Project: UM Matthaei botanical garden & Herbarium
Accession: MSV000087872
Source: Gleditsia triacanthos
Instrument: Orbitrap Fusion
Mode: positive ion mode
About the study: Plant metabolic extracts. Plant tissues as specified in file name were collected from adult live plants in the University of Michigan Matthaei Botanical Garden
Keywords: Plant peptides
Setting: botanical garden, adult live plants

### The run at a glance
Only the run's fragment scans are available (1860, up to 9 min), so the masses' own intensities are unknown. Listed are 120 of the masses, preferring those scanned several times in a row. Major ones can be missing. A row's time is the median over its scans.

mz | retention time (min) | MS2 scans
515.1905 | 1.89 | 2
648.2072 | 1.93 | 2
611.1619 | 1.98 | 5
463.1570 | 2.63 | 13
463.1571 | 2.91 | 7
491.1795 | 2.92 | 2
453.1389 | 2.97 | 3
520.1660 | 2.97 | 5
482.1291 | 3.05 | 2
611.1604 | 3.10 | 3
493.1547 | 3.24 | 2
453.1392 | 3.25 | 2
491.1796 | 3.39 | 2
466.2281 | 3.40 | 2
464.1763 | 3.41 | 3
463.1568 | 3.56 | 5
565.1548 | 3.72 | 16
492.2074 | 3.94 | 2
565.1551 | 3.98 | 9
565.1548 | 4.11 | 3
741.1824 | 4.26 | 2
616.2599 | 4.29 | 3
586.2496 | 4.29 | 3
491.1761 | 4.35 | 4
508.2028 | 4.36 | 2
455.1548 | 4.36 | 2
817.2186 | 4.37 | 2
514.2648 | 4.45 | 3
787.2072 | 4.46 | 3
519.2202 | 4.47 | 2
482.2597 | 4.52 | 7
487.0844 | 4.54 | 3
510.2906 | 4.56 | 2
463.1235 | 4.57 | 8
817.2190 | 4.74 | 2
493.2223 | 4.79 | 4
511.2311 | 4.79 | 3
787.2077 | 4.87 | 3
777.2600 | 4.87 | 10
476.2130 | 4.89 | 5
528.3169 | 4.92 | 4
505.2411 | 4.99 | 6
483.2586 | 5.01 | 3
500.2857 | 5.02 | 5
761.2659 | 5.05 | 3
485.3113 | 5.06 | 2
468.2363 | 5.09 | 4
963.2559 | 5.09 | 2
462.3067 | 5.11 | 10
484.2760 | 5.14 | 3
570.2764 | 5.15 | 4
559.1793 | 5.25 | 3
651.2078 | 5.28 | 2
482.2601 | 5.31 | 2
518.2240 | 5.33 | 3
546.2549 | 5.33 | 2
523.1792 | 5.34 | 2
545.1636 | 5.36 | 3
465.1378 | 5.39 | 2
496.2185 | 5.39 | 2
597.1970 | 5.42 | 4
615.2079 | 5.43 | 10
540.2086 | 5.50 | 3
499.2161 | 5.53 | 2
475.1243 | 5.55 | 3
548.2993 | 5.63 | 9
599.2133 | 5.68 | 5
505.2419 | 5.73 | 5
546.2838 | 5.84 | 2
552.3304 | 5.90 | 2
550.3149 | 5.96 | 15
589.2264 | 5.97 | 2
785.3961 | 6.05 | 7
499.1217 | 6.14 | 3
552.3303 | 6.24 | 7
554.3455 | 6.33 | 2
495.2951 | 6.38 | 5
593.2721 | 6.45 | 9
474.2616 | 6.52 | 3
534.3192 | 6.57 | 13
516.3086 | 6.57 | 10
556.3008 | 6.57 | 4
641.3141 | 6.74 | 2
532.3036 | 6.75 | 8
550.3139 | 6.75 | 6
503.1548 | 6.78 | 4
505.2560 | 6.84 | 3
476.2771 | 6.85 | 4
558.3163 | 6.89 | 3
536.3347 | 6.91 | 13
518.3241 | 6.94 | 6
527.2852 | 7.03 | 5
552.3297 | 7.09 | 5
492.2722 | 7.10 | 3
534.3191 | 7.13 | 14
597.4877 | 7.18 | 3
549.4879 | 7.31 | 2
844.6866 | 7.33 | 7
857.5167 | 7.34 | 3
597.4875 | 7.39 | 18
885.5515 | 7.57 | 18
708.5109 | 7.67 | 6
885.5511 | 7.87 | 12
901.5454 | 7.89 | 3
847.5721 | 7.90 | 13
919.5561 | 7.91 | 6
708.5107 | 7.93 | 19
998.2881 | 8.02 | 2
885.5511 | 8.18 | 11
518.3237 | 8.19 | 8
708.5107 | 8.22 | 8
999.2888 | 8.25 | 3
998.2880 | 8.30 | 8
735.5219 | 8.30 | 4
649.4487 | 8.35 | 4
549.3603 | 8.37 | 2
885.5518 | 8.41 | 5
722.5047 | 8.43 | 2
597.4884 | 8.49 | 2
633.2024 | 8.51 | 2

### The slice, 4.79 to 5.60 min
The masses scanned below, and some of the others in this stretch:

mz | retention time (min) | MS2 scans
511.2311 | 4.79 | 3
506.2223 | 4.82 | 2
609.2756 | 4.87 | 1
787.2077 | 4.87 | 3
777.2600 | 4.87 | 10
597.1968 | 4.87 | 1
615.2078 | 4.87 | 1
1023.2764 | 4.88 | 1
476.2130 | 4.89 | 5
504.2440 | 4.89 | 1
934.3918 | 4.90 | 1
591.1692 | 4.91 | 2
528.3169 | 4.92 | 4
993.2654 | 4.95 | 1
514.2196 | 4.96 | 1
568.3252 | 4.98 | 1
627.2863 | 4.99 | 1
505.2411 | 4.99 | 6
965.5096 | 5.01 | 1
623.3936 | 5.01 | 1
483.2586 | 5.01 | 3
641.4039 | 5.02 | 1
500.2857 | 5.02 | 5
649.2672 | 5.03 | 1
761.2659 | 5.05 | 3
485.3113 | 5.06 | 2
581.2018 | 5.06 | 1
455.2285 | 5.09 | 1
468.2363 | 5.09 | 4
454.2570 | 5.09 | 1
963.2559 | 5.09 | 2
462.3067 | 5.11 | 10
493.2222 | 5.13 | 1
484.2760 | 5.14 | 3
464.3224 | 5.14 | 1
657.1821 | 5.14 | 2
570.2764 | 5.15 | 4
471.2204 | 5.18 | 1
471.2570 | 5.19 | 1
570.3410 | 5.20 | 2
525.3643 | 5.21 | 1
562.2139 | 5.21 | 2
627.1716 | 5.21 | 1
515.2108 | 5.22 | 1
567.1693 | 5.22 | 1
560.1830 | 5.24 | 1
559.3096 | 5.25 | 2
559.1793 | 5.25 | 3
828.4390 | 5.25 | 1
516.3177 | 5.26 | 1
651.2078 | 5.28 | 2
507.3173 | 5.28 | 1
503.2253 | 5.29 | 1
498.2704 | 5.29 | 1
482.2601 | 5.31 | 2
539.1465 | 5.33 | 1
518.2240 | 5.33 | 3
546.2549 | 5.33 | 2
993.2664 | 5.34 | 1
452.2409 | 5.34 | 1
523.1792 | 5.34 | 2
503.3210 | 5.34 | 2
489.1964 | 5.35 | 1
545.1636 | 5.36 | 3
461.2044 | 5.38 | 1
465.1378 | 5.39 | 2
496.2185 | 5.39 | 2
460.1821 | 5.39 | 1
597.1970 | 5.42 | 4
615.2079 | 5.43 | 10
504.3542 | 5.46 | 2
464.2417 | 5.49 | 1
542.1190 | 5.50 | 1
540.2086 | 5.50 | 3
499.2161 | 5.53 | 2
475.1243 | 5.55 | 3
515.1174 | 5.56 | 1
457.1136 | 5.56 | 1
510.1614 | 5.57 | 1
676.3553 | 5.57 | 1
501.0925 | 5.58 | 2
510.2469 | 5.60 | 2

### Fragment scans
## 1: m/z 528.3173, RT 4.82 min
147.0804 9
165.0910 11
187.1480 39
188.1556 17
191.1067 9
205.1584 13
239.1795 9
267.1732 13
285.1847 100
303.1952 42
C27H46NO9+; most likely C27H42O9 as [M+NH4]+. No structure assigned. Estimated probability 0.77.
Annotated peaks: 147.0804 C10H11O+; 165.0910 C10H13O2+; 187.1480 C14H19+; 188.1556 C14H20+•; 191.1067 C12H15O2+; 205.1584 C14H21O+; 239.1795 C18H23+; 285.1847 C19H25O2+; 303.1952 C19H27O3+

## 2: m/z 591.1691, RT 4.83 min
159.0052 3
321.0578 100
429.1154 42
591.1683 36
[M+Na]+ of C26H32O14; a weak lead is O=C(OCc1ccccc1)c1c(OC2OC(CO)C(O)C(O)C2O)cccc1OC1OC(CO)C(O)C(O)C1O or something close to it. Estimated probability 0.52.
Structure candidates for C26H32O14 [M+Na]+, most likely first: O=C(OCc1ccccc1)c1c(OC2OC(CO)C(O)C(O)C2O)cccc1OC1OC(CO)C(O)C(O)C1O, p=0.21; O=C(OCc1ccccc1)c1cccc(OC2OC(CO)C(O)C(O)C2O)c1OC1OC(CO)C(O)C(O)C1O, p=0.03; other, p=0.76
Annotated peaks: 321.0578 C13H14NaO8+; 429.1154 C20H22NaO9+ loss of C6H10O5; 591.1683 precursor

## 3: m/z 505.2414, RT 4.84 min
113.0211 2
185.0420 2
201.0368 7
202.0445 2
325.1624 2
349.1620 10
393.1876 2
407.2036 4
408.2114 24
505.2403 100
C25H38NaO9+; most likely C25H38O9 as [M+Na]+. No structure assigned. Estimated probability 0.87.
Annotated peaks: 113.0211 C3H6NaO3+; 185.0420 C6H10NaO5+; 201.0368 C6H10NaO6+; 325.1624 C15H26NaO6+ loss of C10H12O3; 349.1620 C17H26NaO6+ loss of C8H12O3; 393.1876 C19H30NaO7+ loss of C6H8O2; 407.2036 C20H32NaO7+ loss of C5H6O2; 408.2114 C20H33NaO7+•; 505.2403 precursor

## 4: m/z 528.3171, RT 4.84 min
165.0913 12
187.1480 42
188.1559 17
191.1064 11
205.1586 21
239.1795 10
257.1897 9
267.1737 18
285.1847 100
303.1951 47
C27H46NO9+; most likely C27H42O9 as [M+NH4]+. No structure assigned. Estimated probability 0.77.
Annotated peaks: 165.0913 C10H13O2+; 187.1480 C14H19+; 188.1559 C14H20+•; 191.1064 C12H15O2+; 205.1586 C14H21O+; 239.1795 C18H23+; 257.1897 C18H25O+; 267.1737 C19H23O+; 285.1847 C19H25O2+; 303.1951 C19H27O3+

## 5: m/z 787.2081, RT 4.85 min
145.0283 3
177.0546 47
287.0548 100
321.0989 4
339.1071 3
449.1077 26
C37H39O19+; most likely C37H38O19 as [M+H]+. No structure assigned. Estimated probability 0.78. Likely class: Flavonoids.
Structure candidates, most likely first: COc1cc(C=CC(=O)OCC2OC(Oc3c(-c4ccc(O)cc4)oc4cc(OC5OC(CO)C(O)C(O)C5O)cc(O)c4c3=O)C(O)C(O)C2O)ccc1O as [M+H]+, p=0.24; Cyanidin 3-(6''-ferulylglucoside)-5-glucoside, COc1cc(C=CC(=O)OCC2OC(Oc3cc4c(OC5OC(CO)C(O)C(O)C5O)cc(O)cc4[o+]c3-c3ccc(O)c(O)c3)C(O)C(O)C2O)ccc1O as [M]+, p=0.04; COc1cc(C=CC(=O)OCC2OC(Oc3cc4oc(-c5ccc(O)cc5)cc(=O)c4c(O)c3OC3OC(CO)C(O)C(O)C3O)C(O)C(O)C2O)ccc1O as [M+H]+ (in silico), p=0.03; other, p=0.69
Annotated peaks: 177.0546 C10H9O3+; 287.0548 C15H11O6+; 321.0989 C16H17O7+; 449.1077 C21H21O11+

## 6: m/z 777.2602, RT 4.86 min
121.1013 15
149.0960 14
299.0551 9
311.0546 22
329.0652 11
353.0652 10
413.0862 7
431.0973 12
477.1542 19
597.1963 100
C37H45O18+; most likely C37H44O18 as [M+H]+. No structure assigned. Estimated probability 0.99. Likely class: Flavonoids.
Annotated peaks: 121.1013 C9H13+; 149.0960 C10H13O+; 299.0551 C16H11O6+; 311.0546 C17H11O6+; 329.0652 C17H13O7+; 353.0652 C19H13O7+; 413.0862 C21H17O9+; 431.0973 C21H19O10+; 477.1542 C27H25O8+; 597.1963 C31H33O12+ loss of C6H12O6

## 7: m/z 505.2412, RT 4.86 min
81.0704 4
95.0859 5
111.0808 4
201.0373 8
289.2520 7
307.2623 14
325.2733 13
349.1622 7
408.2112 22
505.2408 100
Tentative composition C25H38NaO9+. Estimated probability 0.79.
Annotated peaks: 81.0704 C6H9+; 95.0859 C7H11+; 111.0808 C7H11O+; 201.0373 C6H10NaO6+; 349.1622 C17H26NaO6+ loss of C8H12O3; 408.2112 C20H33NaO7+•; 505.2408 precursor

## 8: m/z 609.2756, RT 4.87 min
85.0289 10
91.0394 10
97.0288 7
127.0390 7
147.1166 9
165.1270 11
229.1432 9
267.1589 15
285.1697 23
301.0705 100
The ion is C27H45O15+. Estimated probability 0.98.
Annotated peaks: 85.0289 C4H5O2+; 91.0394 C3H7O3+; 97.0288 C5H5O2+; 127.0390 C6H7O3+; 147.1166 C11H15+; 165.1270 C11H17O+; 229.1432 C12H21O4+; 267.1589 C15H23O4+; 285.1697 C15H25O5+; 301.0705 C16H13O6+

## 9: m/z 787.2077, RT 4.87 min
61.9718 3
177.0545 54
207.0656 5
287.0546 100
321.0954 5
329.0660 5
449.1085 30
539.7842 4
C37H39O19+; most likely C37H38O19 as [M+H]+. No structure assigned. Estimated probability 0.78.
Structure candidates, most likely first: COc1cc(C=CC(=O)OCC2OC(Oc3c(-c4ccc(O)cc4)oc4cc(OC5OC(CO)C(O)C(O)C5O)cc(O)c4c3=O)C(O)C(O)C2O)ccc1O as [M+H]+, p=0.24; Cyanidin 3-(6''-ferulylglucoside)-5-glucoside, COc1cc(C=CC(=O)OCC2OC(Oc3cc4c(OC5OC(CO)C(O)C(O)C5O)cc(O)cc4[o+]c3-c3ccc(O)c(O)c3)C(O)C(O)C2O)ccc1O as [M]+, p=0.04; COc1cc(C=CC(=O)OCC2OC(Oc3cc4oc(-c5ccc(O)cc5)cc(=O)c4c(O)c3OC3OC(CO)C(O)C(O)C3O)C(O)C(O)C2O)ccc1O as [M+H]+ (in silico), p=0.03; other, p=0.69
Annotated peaks: 177.0545 C10H9O3+; 207.0656 C11H11O4+; 287.0546 C15H11O6+; 329.0660 C17H13O7+; 449.1085 C21H21O11+

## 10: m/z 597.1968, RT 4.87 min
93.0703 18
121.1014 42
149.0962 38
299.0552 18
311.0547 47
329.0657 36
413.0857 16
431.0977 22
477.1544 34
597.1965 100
C31H33O12+; most likely C31H32O12 as [M+H]+. No structure assigned. Estimated probability 0.97. Likely class: Flavonoids.
Annotated peaks: 93.0703 C7H9+; 121.1014 C9H13+; 149.0962 C10H13O+; 299.0552 C16H11O6+; 311.0547 C17H11O6+; 329.0657 C17H13O7+; 413.0857 C21H17O9+ loss of C10H16O3; 431.0977 C21H19O10+ loss of C10H14O2; 477.1544 C27H25O8+ loss of C4H8O4; 597.1965 precursor

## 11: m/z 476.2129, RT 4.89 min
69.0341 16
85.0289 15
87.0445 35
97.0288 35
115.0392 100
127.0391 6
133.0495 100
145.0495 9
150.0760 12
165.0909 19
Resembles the [M+NH4]+ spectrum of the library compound (CC(C)=CCc1cc(OC2OC(COC3OCC(O)(CO)C3O)C(O)C(O)C2O)ccc1O, m/z 490.2283); the precursor differs by -CH2. Likely C21H30O11, observed as [M+NH4]+. Suggests one CH2 fewer (demethylated form or lower homolog). The formula is firmer than the structure.
Annotated peaks: 69.0341 C4H5O+; 85.0289 C4H5O2+; 87.0445 C4H7O2+; 97.0288 C5H5O2+; 115.0392 C5H7O3+; 127.0391 C6H7O3+; 133.0495 C5H9O4+; 145.0495 C6H9O4+; 150.0760 C5H12NO4+; 165.0909 C10H13O2+

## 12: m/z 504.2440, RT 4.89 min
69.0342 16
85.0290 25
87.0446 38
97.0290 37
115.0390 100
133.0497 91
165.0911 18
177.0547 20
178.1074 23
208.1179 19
The ion is C23H38NO11+. Estimated probability 0.99.
Annotated peaks: 69.0342 C4H5O+; 85.0290 C4H5O2+; 87.0446 C4H7O2+; 97.0290 C5H5O2+; 115.0390 C5H7O3+; 133.0497 C5H9O4+; 165.0911 C10H13O2+; 177.0547 C10H9O3+; 178.1074 C7H16NO4+; 208.1179 C8H18NO5+

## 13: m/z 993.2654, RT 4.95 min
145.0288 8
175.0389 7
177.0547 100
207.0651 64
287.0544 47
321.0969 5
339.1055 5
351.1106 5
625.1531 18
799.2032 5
C48H49O23+; most likely C48H48O23 as [M+H]+. No structure assigned. Estimated probability 0.92. Likely class: Flavonoids.
Annotated peaks: 145.0288 C9H5O2+; 175.0389 C10H7O3+; 177.0547 C10H9O3+; 207.0651 C11H11O4+; 287.0544 C15H11O6+; 321.0969 C16H17O7+; 799.2032 C45H35O14+

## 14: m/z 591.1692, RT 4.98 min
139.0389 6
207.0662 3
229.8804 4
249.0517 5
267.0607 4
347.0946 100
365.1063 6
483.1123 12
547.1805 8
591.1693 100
C26H32NaO14+; most likely C26H32O14 as [M+Na]+. No structure assigned. Estimated probability 0.97.
Structure candidates for C26H32O14 [M+Na]+, most likely first: O=C(OCc1ccccc1)c1c(O)cccc1OC1OC(COC2OC(CO)C(O)C(O)C2O)C(O)C(O)C1O (in silico), p=0.13; other, p=0.87
Annotated peaks: 139.0389 C7H7O3+; 249.0517 C14H10NaO3+; 347.0946 C12H20NaO10+; 365.1063 C12H22NaO11+; 547.1805 C25H32NaO12+ loss of CO2; 591.1693 precursor

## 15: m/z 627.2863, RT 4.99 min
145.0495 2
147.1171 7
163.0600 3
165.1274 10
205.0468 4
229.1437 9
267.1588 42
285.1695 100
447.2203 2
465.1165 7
The ion is C27H47O16+. Estimated probability 0.96.
Annotated peaks: 147.1171 C11H15+; 165.1274 C11H17O+; 229.1437 C12H21O4+; 267.1588 C15H23O4+; 285.1695 C15H25O5+

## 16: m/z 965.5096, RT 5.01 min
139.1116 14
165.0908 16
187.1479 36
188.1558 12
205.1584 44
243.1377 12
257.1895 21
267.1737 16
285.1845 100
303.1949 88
Tentative composition C50H77O18+. Estimated probability 0.67.
Annotated peaks: 139.1116 C9H15O+; 165.0908 C10H13O2+; 187.1479 C14H19+; 188.1558 C14H20+•; 205.1584 C14H21O+; 243.1377 C16H19O2+; 257.1895 C18H25O+; 267.1737 C19H23O+; 285.1845 C19H25O2+; 303.1949 C19H27O3+

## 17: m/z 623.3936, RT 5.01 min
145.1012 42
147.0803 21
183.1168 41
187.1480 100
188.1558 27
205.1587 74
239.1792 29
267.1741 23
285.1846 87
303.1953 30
Ranked ion formulas (unconfirmed): C38H55O7+, score 0.65. The first would be C38H54O7 as [M+H]+. Assuming C38H55O7+: peaks explained: 303.1953 C19H27O3+, 285.1846 C19H25O2+, 267.1741 C19H23O+, 239.1792 C18H23+, 205.1587 C14H21O+, 187.1480 C14H19+, 183.1168 C14H15+, 147.0803 C10H11O+, 145.1012 C11H13+.

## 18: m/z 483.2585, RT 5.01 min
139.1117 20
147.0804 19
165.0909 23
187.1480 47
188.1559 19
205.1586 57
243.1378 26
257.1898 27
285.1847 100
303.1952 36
Appears at about the same time as scan 3, and together they fit one molecule, C25H38O9, as [M+Na]+ there and [M+H]+ here. That would make the ion C25H39O9+.
Annotated peaks: 139.1117 C9H15O+; 147.0804 C10H11O+; 165.0909 C10H13O2+; 187.1480 C14H19+; 188.1559 C14H20+•; 205.1586 C14H21O+; 243.1378 C16H19O2+; 257.1898 C18H25O+; 285.1847 C19H25O2+ loss of C6H14O7; 303.1952 C19H27O3+ loss of C6H12O6

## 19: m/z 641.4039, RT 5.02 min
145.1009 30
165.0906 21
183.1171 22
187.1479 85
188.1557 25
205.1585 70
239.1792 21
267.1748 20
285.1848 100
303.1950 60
Ranked ion formulas (unconfirmed): C38H57O8+, score 0.60. The first would be C38H56O8 as [M+H]+. Assuming C38H57O8+: assigned ions: 303.1950 C19H27O3+, 285.1848 C19H25O2+, 267.1748 C19H23O+, 239.1792 C18H23+, 205.1585 C14H21O+, 187.1479 C14H19+, 183.1171 C14H15+, 165.0906 C10H13O2+, 145.1009 C11H13+.

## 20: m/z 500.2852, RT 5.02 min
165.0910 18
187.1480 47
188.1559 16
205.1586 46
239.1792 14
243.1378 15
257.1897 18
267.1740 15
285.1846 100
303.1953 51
Comes out with scan 3, and the two masses fit one molecule, C25H38O9, as [M+Na]+ there and [M+NH4]+ here. That would make the ion C25H42NO9+.
Annotated peaks: 165.0910 C10H13O2+; 187.1480 C14H19+; 188.1559 C14H20+•; 205.1586 C14H21O+; 239.1792 C18H23+; 243.1378 C16H19O2+; 257.1897 C18H25O+; 267.1740 C19H23O+; 303.1953 C19H27O3+ loss of C6H15NO6

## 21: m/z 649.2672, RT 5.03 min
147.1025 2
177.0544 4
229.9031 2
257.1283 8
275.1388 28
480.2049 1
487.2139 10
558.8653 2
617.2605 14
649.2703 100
Precursor loses C6H10O5 to 487.2139. Low-mass fragments fit 147.1025 C7H15O3+.

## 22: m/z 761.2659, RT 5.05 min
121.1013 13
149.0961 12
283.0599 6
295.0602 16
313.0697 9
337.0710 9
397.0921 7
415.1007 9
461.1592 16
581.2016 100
C37H45O17+; most likely C37H44O17 as [M+H]+. No structure assigned. Estimated probability 0.96. Likely class: Flavonoids.
Annotated peaks: 121.1013 C9H13+; 149.0961 C10H13O+; 283.0599 C16H11O5+; 295.0602 C17H11O5+; 313.0697 C17H13O6+; 337.0710 C19H13O6+; 397.0921 C21H17O8+; 461.1592 C27H25O7+; 581.2016 C31H33O11+ loss of C6H12O6

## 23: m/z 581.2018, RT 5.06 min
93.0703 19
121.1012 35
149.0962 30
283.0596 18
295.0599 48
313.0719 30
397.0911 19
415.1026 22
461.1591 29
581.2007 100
Tentative composition C31H33O11+. Estimated probability 0.82. Likely class: Flavonoids.
Annotated peaks: 93.0703 C7H9+; 121.1012 C9H13+; 149.0962 C10H13O+; 283.0596 C16H11O5+; 295.0599 C17H11O5+; 313.0719 C17H13O6+; 397.0911 C21H17O8+ loss of C10H16O3; 415.1026 C21H19O9+ loss of C10H14O2; 461.1591 C27H25O7+ loss of C4H8O4; 581.2007 precursor

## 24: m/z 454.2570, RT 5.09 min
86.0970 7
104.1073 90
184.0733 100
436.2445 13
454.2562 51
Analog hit: LPC 10:0 | [M+H]+ | delta +42.0106 | +C2H2O. Likely C20H40NO8P, observed as [M+H]+. The link is tentative.
Annotated peaks: 86.0970 C5H12N+; 104.1073 C5H14NO+; 184.0733 C5H15NO4P+; 454.2562 precursor

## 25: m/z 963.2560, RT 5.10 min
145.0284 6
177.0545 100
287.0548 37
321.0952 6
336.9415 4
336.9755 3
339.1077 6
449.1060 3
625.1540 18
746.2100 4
C47H47O22+; most likely C47H46O22 as [M+H]+. No structure assigned. Estimated probability 0.92. Likely class: Flavonoids.
Annotated peaks: 145.0284 C9H5O2+; 177.0545 C10H9O3+; 287.0548 C15H11O6+; 339.1077 C16H19O8+; 625.1540 C31H29O14+

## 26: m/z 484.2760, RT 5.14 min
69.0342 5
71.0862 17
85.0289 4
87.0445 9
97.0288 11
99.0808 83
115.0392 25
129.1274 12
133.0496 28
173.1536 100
C21H42NO11+; most likely C21H38O11 as [M+NH4]+. No structure assigned. Estimated probability 0.97. Likely class: Fatty Acyls.
Annotated peaks: 69.0342 C4H5O+; 71.0862 C5H11+; 87.0445 C4H7O2+; 97.0288 C5H5O2+; 99.0808 C6H11O+; 115.0392 C5H7O3+; 129.1274 C8H17O+; 133.0496 C5H9O4+; 173.1536 C10H21O2+

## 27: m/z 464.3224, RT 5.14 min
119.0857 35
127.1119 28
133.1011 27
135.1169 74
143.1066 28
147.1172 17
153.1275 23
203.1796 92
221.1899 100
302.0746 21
C23H46NO8+; most likely C23H42O8 as [M+NH4]+. No structure assigned. Estimated probability 0.96.
Annotated peaks: 119.0857 C9H11+; 127.1119 C8H15O+; 133.1011 C10H13+; 135.1169 C10H15+; 143.1066 C8H15O2+; 147.1172 C11H15+; 153.1275 C10H17O+; 203.1796 C15H23+; 221.1899 C15H25O+

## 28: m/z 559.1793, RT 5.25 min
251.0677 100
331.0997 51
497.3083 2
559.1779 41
The ion is C26H32NaO12+. Estimated probability 0.98.
Annotated peaks: 251.0677 C14H12NaO3+; 331.0997 C12H20NaO9+; 559.1779 precursor

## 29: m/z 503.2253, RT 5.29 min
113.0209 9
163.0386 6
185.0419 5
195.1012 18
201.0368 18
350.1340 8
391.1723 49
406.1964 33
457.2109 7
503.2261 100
Tentative composition C25H36NaO9+. Estimated probability 0.82.
Annotated peaks: 113.0209 C3H6NaO3+; 163.0386 C9H7O3+; 185.0419 C6H10NaO5+; 195.1012 C11H15O3+; 201.0368 C6H10NaO6+; 350.1340 C16H23NaO7+•; 391.1723 C19H28NaO7+ loss of C6H8O2; 406.1964 C20H31NaO7+•; 503.2261 precursor

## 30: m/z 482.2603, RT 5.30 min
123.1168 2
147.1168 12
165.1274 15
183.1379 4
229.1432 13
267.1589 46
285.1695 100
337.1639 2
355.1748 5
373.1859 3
C21H40NO11+; most likely C21H36O11 as [M+NH4]+. No structure assigned. Estimated probability 0.93.
Annotated peaks: 147.1168 C11H15+; 165.1274 C11H17O+; 183.1379 C11H19O2+; 229.1432 C12H21O4+; 285.1695 C15H25O5+ loss of C6H15NO6; 355.1748 C18H27O7+

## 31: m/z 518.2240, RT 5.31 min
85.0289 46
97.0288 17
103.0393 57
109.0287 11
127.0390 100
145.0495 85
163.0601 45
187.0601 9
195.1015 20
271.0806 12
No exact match. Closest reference: 2-(hydroxymethyl)-6-[[3,4,5-trihydroxy-6-(4-prop-2-enylphenoxy)oxan-2-yl]methoxy]oxane-3,4,5-triol, C=CCc1ccc(OC2OC(COC3OC(CO)C(O)C(O)C3O)C(O)C(O)C2O)cc1 ([M+NH4]+ 476.2126), shifted by +42.0106 (+C2H2O). Formula C23H32O12, [M+NH4]+. The scaffold is a hypothesis.
Annotated peaks: 85.0289 C4H5O2+; 97.0288 C5H5O2+; 103.0393 C4H7O3+; 109.0287 C6H5O2+; 127.0390 C6H7O3+; 145.0495 C6H9O4+; 163.0601 C6H11O5+; 187.0601 C8H11O5+; 271.0806 C12H15O7+

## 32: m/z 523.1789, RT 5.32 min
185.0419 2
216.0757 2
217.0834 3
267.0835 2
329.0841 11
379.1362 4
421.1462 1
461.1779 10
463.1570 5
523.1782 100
Elutes with scan 31, and the two masses fit one molecule, C23H32O12, as [M+NH4]+ there and [M+Na]+ here. So this ion is probably C23H32NaO12+.
Structure candidates for C23H32O12 [M+Na]+, most likely first: CC=Cc1cc(OC)c(OC2OC(COC(=O)CC(C)(O)CC(=O)O)C(O)C(O)C2O)c(OC)c1 (in silico), p=0.17; other, p=0.83
Annotated peaks: 185.0419 C6H10NaO5+; 216.0757 C11H13NaO3+•; 217.0834 C11H14NaO3+; 267.0835 C11H16NaO6+; 329.0841 C12H18NaO9+ loss of C11H14O3; 379.1362 C17H24NaO8+ loss of C6H8O4; 421.1462 C19H26NaO9+ loss of C4H6O3; 461.1779 C22H30NaO9+ loss of CH2O3; 463.1570 C21H28NaO10+ loss of C2H4O2; 523.1782 precursor

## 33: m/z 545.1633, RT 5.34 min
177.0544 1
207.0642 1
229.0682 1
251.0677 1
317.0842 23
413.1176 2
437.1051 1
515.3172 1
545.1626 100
C25H30NaO12+; most likely C25H30O12 as [M+Na]+. No structure assigned. Estimated probability 1.00. Likely class: Benzene and substituted derivatives.
Annotated peaks: 177.0544 C10H9O3+; 229.0682 C8H14NaO6+; 251.0677 C14H12NaO3+; 317.0842 C11H18NaO9+; 437.1051 C18H22NaO11+ loss of C7H8O; 545.1626 precursor

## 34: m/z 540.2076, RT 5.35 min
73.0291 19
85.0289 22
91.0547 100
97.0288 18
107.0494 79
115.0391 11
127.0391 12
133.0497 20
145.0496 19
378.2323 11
C25H34NO12+; most likely C25H30O12 as [M+NH4]+. No structure assigned. Estimated probability 0.99.
Annotated peaks: 73.0291 C3H5O2+; 85.0289 C4H5O2+; 91.0547 C7H7+; 97.0288 C5H5O2+; 107.0494 C7H7O+; 115.0391 C5H7O3+; 127.0391 C6H7O3+; 133.0497 C5H9O4+; 145.0496 C6H9O4+

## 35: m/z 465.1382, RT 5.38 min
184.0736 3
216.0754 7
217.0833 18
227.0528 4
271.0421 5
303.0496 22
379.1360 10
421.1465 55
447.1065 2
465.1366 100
C20H26NaO11+; most likely C20H26O11 as [M+Na]+. No structure assigned. Estimated probability 0.94.
Structure candidates for C20H26O11 [M+Na]+, most likely first: CC=Cc1cc(OC)c(OC2OC(COC(=O)CC(=O)O)C(O)C(O)C2O)c(OC)c1 (in silico), p=0.18; other, p=0.82
Annotated peaks: 216.0754 C11H13NaO3+•; 217.0833 C11H14NaO3+; 227.0528 C8H12NaO6+; 271.0421 C9H12NaO8+ loss of C11H14O3; 303.0496 C13H12NaO7+ loss of C7H14O4; 379.1360 C17H24NaO8+ loss of C3H2O3; 421.1465 C19H26NaO9+ loss of CO2; 465.1366 precursor

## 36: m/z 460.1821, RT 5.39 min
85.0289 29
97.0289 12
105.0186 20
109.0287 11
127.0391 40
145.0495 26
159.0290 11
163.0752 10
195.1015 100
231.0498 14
Comes out with scan 35, and the two masses fit one molecule, C20H26O11, as [M+Na]+ there and [M+NH4]+ here. That would make the ion C20H30NO11+.
Structure candidates for C20H26O11 [M+NH4]+, most likely first: C=CCc1cc(OC)c(OC2OC(COC(=O)CC(=O)O)C(O)C(O)C2O)c(OC)c1 (in silico), p=0.11; other, p=0.89
Annotated peaks: 85.0289 C4H5O2+; 97.0289 C5H5O2+; 105.0186 C3H5O4+; 109.0287 C6H5O2+; 127.0391 C6H7O3+; 145.0495 C6H9O4+; 159.0290 C6H7O5+; 163.0752 C10H11O2+; 195.1015 C11H15O3+; 231.0498 C9H11O7+

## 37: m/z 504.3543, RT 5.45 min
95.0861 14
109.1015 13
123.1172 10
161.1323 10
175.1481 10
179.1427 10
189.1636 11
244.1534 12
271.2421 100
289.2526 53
C26H50NO8+; most likely C26H46O8 as [M+NH4]+. No structure assigned. Estimated probability 0.79. Likely class: Prenol lipids.
Annotated peaks: 95.0861 C7H11+; 109.1015 C8H13+; 123.1172 C9H15+; 161.1323 C12H17+; 175.1481 C13H19+; 179.1427 C12H19O+; 189.1636 C14H21+; 271.2421 C20H31+

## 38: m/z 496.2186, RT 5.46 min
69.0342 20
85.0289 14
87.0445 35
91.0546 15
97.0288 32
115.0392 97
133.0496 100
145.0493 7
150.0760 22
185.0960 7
The ion is C24H34NO10+. Estimated probability 0.95.
Annotated peaks: 69.0342 C4H5O+; 85.0289 C4H5O2+; 87.0445 C4H7O2+; 91.0546 C7H7+; 97.0288 C5H5O2+; 115.0392 C5H7O3+; 133.0496 C5H9O4+; 145.0493 C6H9O4+; 150.0760 C5H12NO4+; 185.0960 C13H13O+

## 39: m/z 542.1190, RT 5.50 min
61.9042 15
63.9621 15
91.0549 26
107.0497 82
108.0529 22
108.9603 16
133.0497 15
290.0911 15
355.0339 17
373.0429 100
Low-mass fragments fit 107.0497 C7H7O+, 91.0549 C7H7+. Commonly read as 91.0549 (benzyl or tropylium), though other structures fit.

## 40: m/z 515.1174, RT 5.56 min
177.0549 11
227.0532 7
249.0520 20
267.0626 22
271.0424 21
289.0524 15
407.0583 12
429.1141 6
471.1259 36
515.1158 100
C23H24NaO12+; most likely C23H24O12 as [M+Na]+. No structure assigned. Estimated probability 0.99.
Structure candidates for C23H24O12 [M+Na]+, most likely first: O=C(O)CC(=O)OCC1OC(Oc2cccc(O)c2C(=O)OCc2ccccc2)C(O)C(O)C1O (in silico), p=0.16; other, p=0.84
Annotated peaks: 177.0549 C10H9O3+; 227.0532 C8H12NaO6+; 249.0520 C14H10NaO3+; 267.0626 C14H12NaO4+; 271.0424 C9H12NaO8+; 289.0524 C9H14NaO9+; 407.0583 C16H16NaO11+ loss of C7H8O; 471.1259 C22H24NaO10+ loss of CO2; 515.1158 precursor

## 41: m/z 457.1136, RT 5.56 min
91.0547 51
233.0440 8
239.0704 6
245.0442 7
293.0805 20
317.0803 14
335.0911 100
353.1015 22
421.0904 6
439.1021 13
Tentative composition C23H21O10+. Estimated probability 0.51.
Annotated peaks: 91.0547 C7H7+; 233.0440 C12H9O5+; 239.0704 C15H11O3+; 245.0442 C13H9O5+; 293.0805 C18H13O4+ loss of C5H8O6; 317.0803 C20H13O4+ loss of C3H8O6; 335.0911 C20H15O5+ loss of C3H6O5; 353.1015 C20H17O6+ loss of C3H4O4; 439.1021 C23H19O9+ loss of H2O

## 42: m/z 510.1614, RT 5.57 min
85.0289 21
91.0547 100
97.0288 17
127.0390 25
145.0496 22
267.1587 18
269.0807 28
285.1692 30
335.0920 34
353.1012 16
Elutes with scan 40, and together they fit one molecule, C23H24O12, as [M+Na]+ there and [M+NH4]+ here. That would make the ion C23H28NO12+.
Annotated peaks: 85.0289 C4H5O2+; 91.0547 C7H7+; 97.0288 C5H5O2+; 127.0390 C6H7O3+; 145.0496 C6H9O4+; 267.1587 C15H23O4+; 269.0807 C16H13O4+; 335.0920 C20H15O5+; 353.1012 C20H17O6+

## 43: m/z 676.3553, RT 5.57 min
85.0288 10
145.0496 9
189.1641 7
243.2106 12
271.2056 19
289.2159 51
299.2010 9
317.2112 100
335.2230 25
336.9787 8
C32H54NO14+; most likely C32H50O14 as [M+NH4]+. No structure assigned. Estimated probability 0.95.
Annotated peaks: 85.0288 C4H5O2+; 145.0496 C6H9O4+; 189.1641 C14H21+; 243.2106 C18H27+; 271.2056 C19H27O+; 289.2159 C19H29O2+; 299.2010 C20H27O2+; 317.2112 C20H29O3+; 335.2230 C20H31O4+

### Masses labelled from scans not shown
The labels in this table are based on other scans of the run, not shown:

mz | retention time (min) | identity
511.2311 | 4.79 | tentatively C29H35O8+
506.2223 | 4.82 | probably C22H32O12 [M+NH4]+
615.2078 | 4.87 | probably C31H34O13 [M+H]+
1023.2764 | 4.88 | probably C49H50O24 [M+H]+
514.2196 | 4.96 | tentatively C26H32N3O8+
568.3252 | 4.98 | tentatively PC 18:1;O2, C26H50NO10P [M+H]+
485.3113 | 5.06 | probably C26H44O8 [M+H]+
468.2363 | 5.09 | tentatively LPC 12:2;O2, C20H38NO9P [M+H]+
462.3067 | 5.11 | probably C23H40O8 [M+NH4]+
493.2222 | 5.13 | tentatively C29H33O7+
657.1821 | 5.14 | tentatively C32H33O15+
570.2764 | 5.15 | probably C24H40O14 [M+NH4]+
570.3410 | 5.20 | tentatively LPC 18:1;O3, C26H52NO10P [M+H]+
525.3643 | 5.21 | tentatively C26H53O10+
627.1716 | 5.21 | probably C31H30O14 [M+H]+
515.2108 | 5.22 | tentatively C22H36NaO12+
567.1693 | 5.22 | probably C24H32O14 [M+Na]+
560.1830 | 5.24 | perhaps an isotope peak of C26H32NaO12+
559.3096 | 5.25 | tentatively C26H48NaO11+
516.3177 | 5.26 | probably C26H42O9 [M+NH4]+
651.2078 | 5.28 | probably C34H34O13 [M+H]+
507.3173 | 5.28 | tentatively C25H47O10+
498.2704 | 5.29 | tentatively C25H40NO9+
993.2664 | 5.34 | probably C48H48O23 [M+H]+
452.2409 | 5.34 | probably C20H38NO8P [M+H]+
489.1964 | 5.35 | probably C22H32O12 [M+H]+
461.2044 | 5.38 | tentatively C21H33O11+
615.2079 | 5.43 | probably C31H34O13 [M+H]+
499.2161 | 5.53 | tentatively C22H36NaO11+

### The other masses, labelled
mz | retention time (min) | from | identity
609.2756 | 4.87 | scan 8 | C27H45O15+
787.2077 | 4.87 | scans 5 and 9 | probably C37H38O19 [M+H]+
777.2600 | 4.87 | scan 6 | probably C37H44O18 [M+H]+
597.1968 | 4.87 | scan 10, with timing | probably [M+H-H2O]+ of the molecule that gives 615.2078 (C31H34O13)
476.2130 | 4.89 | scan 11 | probably C21H30O11 [M+NH4]+
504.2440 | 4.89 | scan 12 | C23H38NO11+
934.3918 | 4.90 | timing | probably [2M+NH4]+ of the molecule that gives 476.2130 (C21H30O11)
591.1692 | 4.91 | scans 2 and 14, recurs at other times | tentatively O=C(OCc1ccccc1)c1c(OC2OC(CO)C(O)C(O)C2O)cccc1OC1OC(CO)C(O)C(O)C1O or an isomer, C26H32O14 [M+Na]+ (perhaps background, or a peak's tail)
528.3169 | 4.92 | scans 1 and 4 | probably C27H42O9 [M+NH4]+
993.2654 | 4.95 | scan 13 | probably C48H48O23 [M+H]+
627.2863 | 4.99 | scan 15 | C27H47O16+
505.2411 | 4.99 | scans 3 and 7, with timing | probably [M+Na]+ of the molecule that gives 483.2586 (C25H38O9)
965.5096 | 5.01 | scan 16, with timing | probably [2M+H]+ of the molecule that gives 483.2586 (C25H38O9)
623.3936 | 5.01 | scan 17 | unknown
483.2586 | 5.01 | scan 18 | probably C25H38O9 [M+H]+
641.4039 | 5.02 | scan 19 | unknown
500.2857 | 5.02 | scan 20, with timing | probably [M+NH4]+ of the molecule that gives 483.2586 (C25H38O9)
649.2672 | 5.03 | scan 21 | unknown
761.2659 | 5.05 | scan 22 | probably C37H44O17 [M+H]+
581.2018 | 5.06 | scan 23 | tentatively C31H33O11+
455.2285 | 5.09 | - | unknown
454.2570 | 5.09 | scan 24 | probably C20H40NO8P [M+H]+
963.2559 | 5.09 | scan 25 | probably C47H46O22 [M+H]+
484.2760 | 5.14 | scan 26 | probably C21H38O11 [M+NH4]+
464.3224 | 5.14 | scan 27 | probably C23H42O8 [M+NH4]+
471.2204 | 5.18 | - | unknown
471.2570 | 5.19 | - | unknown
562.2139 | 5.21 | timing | probably [M+NH4]+ of the molecule that gives 567.1693 (C24H32O14)
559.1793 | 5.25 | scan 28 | C26H32NaO12+
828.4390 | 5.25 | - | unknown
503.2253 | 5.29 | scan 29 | tentatively C25H36NaO9+
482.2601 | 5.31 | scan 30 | probably C21H36O11 [M+NH4]+
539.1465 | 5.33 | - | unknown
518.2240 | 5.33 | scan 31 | probably C23H32O12 [M+NH4]+
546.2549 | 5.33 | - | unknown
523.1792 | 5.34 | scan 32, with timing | probably [M+Na]+ of the molecule that gives 518.2240 (C23H32O12)
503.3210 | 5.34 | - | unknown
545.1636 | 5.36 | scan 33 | probably C25H30O12 [M+Na]+
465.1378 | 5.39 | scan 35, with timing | probably [M+Na]+ of the molecule that gives 460.1821 (C20H26O11)
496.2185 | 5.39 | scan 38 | C24H34NO10+
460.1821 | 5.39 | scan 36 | probably C20H26O11 [M+NH4]+
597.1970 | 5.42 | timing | probably [M+H-H2O]+ of the molecule that gives 615.2079 (C31H34O13)
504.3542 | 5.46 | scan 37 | probably C26H46O8 [M+NH4]+
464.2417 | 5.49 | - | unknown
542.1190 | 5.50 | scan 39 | unknown
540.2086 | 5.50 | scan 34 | probably C25H30O12 [M+NH4]+
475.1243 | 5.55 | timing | probably [M+H-H2O]+ of the molecule that gives 510.1614 (C23H24O12)
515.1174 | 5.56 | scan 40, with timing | probably [M+Na]+ of the molecule that gives 510.1614 (C23H24O12)
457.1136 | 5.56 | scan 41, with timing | probably [M+H-2H2O]+ of the molecule that gives 510.1614 (C23H24O12)
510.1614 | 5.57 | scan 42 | probably C23H24O12 [M+NH4]+
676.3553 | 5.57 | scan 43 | probably C32H50O14 [M+NH4]+
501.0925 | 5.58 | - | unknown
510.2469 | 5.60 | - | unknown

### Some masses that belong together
- At 4.87 min, 2 masses probably come from one molecule, C31H34O13: 615.2078 [M+H]+ and 597.1968 [M+H-H2O]+.
- At 4.89 min, 2 masses probably come from one molecule, C21H30O11: 476.2130 [M+NH4]+ and 934.3918 [2M+NH4]+.
- At 5.01 min, 4 masses probably come from one molecule, C25H38O9: 483.2586 [M+H]+, 505.2411 [M+Na]+, 500.2857 [M+NH4]+ and 965.5096 [2M+H]+.
- At 5.22 min, 2 masses probably come from one molecule, C24H32O14: 567.1693 [M+Na]+ and 562.2139 [M+NH4]+.
- At 5.33 min, 2 masses probably come from one molecule, C23H32O12: 518.2240 [M+NH4]+ and 523.1792 [M+Na]+.
- At 5.39 min, 2 masses probably come from one molecule, C20H26O11: 460.1821 [M+NH4]+ and 465.1378 [M+Na]+.
- At 5.43 min, 2 masses probably come from one molecule, C31H34O13: 615.2079 [M+H]+ and 597.1970 [M+H-H2O]+.
- At 5.57 min, 4 masses probably come from one molecule, C23H24O12: 510.1614 [M+NH4]+, 515.1174 [M+Na]+, 475.1243 [M+H-H2O]+ and 457.1136 [M+H-2H2O]+.